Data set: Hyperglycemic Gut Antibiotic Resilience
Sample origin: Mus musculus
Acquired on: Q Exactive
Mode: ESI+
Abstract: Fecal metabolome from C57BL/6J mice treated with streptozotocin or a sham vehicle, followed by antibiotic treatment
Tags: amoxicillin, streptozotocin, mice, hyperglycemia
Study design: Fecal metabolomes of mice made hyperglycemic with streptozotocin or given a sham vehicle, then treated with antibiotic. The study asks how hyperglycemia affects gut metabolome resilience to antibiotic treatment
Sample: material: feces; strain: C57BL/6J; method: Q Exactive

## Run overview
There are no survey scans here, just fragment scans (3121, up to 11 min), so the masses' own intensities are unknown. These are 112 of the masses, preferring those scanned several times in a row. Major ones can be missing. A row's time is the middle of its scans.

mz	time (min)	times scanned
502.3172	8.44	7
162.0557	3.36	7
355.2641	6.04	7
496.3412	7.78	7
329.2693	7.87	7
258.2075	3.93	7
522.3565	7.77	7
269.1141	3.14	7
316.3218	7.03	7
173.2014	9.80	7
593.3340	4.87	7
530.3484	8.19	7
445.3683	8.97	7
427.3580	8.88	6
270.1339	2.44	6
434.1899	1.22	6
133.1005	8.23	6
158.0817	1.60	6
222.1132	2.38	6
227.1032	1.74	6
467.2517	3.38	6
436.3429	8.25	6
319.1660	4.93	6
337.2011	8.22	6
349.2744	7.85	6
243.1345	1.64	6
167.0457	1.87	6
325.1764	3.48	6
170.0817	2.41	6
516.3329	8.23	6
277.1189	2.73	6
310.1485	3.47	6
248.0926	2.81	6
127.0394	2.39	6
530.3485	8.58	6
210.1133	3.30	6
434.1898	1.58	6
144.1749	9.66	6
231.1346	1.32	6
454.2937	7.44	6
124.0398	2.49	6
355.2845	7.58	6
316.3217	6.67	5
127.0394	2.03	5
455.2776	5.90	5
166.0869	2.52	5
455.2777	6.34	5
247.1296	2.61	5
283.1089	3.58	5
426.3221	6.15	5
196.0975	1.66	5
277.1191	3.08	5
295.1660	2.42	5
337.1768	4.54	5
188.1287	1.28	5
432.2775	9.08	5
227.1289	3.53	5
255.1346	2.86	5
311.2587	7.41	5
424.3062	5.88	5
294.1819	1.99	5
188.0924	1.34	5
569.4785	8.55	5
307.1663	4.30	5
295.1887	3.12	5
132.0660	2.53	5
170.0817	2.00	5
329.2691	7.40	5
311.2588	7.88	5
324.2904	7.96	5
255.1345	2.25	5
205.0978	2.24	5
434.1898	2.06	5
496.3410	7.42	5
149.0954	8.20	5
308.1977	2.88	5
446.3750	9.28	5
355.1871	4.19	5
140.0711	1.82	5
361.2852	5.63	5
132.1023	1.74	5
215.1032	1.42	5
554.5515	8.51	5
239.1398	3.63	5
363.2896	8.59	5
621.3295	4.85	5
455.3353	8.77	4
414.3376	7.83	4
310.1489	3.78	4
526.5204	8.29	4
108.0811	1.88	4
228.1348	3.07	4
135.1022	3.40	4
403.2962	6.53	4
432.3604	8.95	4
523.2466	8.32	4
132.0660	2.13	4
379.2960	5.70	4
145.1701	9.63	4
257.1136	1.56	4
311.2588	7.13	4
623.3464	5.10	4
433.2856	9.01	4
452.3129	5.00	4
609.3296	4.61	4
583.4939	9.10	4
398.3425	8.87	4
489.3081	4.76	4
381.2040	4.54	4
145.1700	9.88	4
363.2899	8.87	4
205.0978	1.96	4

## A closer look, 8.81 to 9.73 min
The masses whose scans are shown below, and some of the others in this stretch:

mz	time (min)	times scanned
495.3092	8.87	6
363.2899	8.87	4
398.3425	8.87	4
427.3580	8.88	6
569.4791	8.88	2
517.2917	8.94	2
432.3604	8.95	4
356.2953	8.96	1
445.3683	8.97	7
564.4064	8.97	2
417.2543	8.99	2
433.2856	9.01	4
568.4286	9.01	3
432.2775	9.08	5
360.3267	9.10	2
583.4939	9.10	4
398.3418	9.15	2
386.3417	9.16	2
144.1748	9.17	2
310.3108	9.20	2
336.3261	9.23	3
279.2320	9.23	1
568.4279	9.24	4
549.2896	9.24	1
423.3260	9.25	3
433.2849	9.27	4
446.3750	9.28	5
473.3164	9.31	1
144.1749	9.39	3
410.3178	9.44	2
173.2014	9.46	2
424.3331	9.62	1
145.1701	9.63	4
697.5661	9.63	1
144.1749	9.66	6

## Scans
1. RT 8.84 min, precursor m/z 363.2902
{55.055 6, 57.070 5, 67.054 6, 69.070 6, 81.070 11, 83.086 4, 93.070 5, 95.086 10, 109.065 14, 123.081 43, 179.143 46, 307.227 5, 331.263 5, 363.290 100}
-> [M+H]+ of C23H38O3; a weak lead is methyl 11-(3,4-dimethyl-5-pentylfuran-2-yl)undec-10-enoate, CCCCCc1oc(C=CCCCCCCCCC(=O)OC)c(C)c1C or something close to it. Likely class: Fatty Acyls.
Annotated peaks:
  m/z 55.055 C4H7+
  m/z 57.070 C4H9+
  m/z 67.054 C5H7+
  m/z 69.070 C5H9+
  m/z 81.070 C6H9+
  m/z 83.086 C6H11+
  m/z 93.070 C7H9+
  m/z 95.086 C7H11+
  m/z 109.065 C7H9O+
  m/z 123.081 C8H11O+
  m/z 179.143 C12H19O+
  m/z 307.227 C19H31O3+
  m/z 331.263 C22H35O2+
  m/z 363.290 C23H39O3+ precursor

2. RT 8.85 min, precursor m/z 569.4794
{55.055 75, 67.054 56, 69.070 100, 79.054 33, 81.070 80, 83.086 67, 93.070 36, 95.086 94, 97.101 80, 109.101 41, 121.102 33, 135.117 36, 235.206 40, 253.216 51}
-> Low-mass fragments fit 135.117 C10H15+, 121.102 C9H13+, 109.101 C8H13+, 97.101 C7H13+, 95.086 C7H11+, 93.070 C7H9+, 83.086 C6H11+, 81.070 C6H9+, 79.054 C6H7+, 69.070 C5H9+, 67.054 C5H7+, 55.055 C4H7+.

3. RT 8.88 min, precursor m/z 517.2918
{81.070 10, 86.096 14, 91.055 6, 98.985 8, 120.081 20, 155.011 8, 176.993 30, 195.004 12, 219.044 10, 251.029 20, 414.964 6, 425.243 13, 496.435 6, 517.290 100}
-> Low-mass fragments fit 120.081 C8H10N+, 91.055 C7H7+, 86.096 C5H12N+, 81.070 C6H9+. Possible markers: 120.081 (phenylalanine immonium), 91.055 (benzyl or tropylium), 86.096 (leucine or isoleucine immonium).

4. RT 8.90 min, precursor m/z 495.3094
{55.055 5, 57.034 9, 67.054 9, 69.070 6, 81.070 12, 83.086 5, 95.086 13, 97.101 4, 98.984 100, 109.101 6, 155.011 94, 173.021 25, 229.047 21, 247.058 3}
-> C24H48O8P+; most likely C24H47O8P as [M+H]+. No structure assigned. Likely class: Glycerophospholipids.
Annotated peaks:
  m/z 55.055 C4H7+
  m/z 57.034 C3H5O+
  m/z 67.054 C5H7+
  m/z 69.070 C5H9+
  m/z 81.070 C6H9+
  m/z 83.086 C6H11+
  m/z 95.086 C7H11+
  m/z 97.101 C7H13+
  m/z 98.984 H4O4P+
  m/z 109.101 C8H13+
  m/z 155.011 C3H8O5P+
  m/z 173.021 C3H10O6P+
  m/z 229.047 C6H14O7P+

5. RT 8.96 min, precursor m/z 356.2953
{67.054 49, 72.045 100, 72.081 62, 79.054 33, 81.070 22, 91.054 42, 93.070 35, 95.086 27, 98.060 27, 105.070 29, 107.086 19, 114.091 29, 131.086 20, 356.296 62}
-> A weak lead: FA 22:6 amide of dimethylamine, C24H37NO, [M+H]+.
Annotated peaks:
  m/z 67.054 C5H7+
  m/z 72.045 C3H6NO+
  m/z 72.081 C4H10N+
  m/z 79.054 C6H7+
  m/z 81.070 C6H9+
  m/z 91.054 C7H7+
  m/z 93.070 C7H9+
  m/z 95.086 C7H11+
  m/z 98.060 C5H8NO+
  m/z 105.070 C8H9+
  m/z 107.086 C8H11+
  m/z 114.091 C6H12NO+
  m/z 131.086 C10H11+
  m/z 356.296 C24H38NO+ precursor

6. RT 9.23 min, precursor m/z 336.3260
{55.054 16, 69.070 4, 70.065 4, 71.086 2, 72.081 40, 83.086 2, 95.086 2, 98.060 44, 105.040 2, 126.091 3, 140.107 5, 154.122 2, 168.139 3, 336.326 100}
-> C22H42NO+; most likely C22H41NO as [M+H]+. No structure assigned. Likely class: Pyrrolidines.
Annotated peaks:
  m/z 55.054 C4H7+
  m/z 69.070 C5H9+
  m/z 70.065 C4H8N+
  m/z 71.086 C5H11+
  m/z 72.081 C4H10N+
  m/z 83.086 C6H11+
  m/z 95.086 C7H11+
  m/z 98.060 C5H8NO+
  m/z 126.091 C7H12NO+
  m/z 140.107 C8H14NO+
  m/z 154.122 C9H16NO+
  m/z 168.139 C10H18NO+
  m/z 336.326 C22H42NO+ precursor

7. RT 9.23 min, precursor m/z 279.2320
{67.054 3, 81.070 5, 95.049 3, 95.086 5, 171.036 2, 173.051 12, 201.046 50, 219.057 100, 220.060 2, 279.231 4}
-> Ion formula C18H31O2+; adduct and structure open. This scan alone may not settle the call.

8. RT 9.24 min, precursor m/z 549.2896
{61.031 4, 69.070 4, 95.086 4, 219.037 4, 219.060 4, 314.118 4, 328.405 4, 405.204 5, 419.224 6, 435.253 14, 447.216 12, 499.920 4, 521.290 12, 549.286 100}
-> Low-mass fragments fit 95.086 C7H11+, 69.070 C5H9+.

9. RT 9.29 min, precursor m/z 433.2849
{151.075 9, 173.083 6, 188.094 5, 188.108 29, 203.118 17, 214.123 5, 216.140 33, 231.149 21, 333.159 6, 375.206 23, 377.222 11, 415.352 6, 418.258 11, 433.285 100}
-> Ion formula C28H37N2O2+; adduct and structure open. Likely class: Quinolines and derivatives.
Annotated peaks:
  m/z 151.075 C9H11O2+
  m/z 173.083 C11H11NO+•
  m/z 188.094 C11H12N2O+•
  m/z 188.108 C12H14NO+
  m/z 203.118 C12H15N2O+
  m/z 214.123 C14H16NO+
  m/z 231.149 C14H19N2O+
  m/z 333.159 C21H21N2O2+
  m/z 375.206 C24H27N2O2+
  m/z 377.222 C24H29N2O2+
  m/z 433.285 C28H37N2O2+ precursor

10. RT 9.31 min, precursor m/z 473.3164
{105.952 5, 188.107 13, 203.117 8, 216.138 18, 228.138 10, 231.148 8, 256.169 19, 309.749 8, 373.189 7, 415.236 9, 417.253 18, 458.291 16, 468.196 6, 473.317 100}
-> Neutral losses: C4H8 to 417.253.

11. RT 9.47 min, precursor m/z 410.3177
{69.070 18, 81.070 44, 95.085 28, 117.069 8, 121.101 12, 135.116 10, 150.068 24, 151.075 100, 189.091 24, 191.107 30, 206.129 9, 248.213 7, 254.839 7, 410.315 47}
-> Low-mass fragments fit 121.101 C9H13+, 95.085 C7H11+, 81.070 C6H9+, 69.070 C5H9+.

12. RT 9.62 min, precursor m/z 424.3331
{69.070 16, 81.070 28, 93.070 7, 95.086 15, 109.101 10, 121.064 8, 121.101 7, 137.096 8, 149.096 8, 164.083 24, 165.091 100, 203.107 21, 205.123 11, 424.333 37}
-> Low-mass fragments fit 149.096 C10H13O+, 121.101 C9H13+, 109.101 C8H13+, 95.086 C7H11+, 93.070 C7H9+, 81.070 C6H9+, 69.070 C5H9+.

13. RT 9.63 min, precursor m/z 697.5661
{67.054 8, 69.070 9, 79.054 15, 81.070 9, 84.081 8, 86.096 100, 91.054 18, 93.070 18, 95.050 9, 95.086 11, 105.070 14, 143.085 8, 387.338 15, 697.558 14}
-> Formula candidates: C40H78N2O5P+ 0.21. Low-mass fragments fit 143.085 C11H11+, 105.070 C8H9+, 95.086 C7H11+, 95.050 C6H7O+, 93.070 C7H9+, 91.054 C7H7+, 86.096 C5H12N+, 84.081 C5H10N+, 81.070 C6H9+, 79.054 C6H7+, 69.070 C5H9+, 67.054 C5H7+. Possible markers: 91.054 (benzyl or tropylium), 86.096 (leucine or isoleucine immonium).

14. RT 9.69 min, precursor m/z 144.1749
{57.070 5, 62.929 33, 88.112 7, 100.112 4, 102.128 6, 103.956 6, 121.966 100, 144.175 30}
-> Ion formula probably C9H22N+. Some main peaks are unassigned, so the spectrum may be mixed.

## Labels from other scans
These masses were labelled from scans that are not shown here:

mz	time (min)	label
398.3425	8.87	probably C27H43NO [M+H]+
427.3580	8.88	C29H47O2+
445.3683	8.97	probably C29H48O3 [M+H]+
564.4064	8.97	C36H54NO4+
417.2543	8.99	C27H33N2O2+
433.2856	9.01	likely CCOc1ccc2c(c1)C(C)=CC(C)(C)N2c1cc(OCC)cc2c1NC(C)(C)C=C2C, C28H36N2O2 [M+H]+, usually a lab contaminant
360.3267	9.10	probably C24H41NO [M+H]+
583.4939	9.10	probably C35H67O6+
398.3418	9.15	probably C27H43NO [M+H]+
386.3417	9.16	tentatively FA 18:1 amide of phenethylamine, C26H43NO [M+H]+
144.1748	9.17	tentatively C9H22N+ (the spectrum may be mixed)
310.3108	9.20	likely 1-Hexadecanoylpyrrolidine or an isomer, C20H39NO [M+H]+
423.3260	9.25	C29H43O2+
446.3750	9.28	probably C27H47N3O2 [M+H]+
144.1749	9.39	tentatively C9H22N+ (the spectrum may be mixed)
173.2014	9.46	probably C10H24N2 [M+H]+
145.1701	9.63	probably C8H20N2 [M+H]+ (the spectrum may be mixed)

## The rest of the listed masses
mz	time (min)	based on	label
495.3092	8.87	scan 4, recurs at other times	probably C24H47O8P [M+H]+ (perhaps background, or a peak's tail)
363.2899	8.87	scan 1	tentatively methyl 11-(3,4-dimethyl-5-pentylfuran-2-yl)undec-10-enoate or an isomer, C23H38O3 [M+H]+
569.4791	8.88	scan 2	unassigned
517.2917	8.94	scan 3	unassigned
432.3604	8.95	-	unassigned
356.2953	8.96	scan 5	tentatively FA 22:6 amide of dimethylamine, C24H37NO [M+H]+
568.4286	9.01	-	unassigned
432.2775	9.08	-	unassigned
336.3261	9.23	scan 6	probably C22H41NO [M+H]+
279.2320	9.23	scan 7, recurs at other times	probably C18H31O2+ (perhaps background, or a peak's tail)
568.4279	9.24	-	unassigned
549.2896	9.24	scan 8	unassigned
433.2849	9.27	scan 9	C28H37N2O2+
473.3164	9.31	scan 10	unassigned
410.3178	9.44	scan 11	unassigned
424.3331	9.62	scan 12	unassigned
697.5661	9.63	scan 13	unassigned
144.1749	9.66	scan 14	tentatively C9H22N+ (the spectrum may be mixed)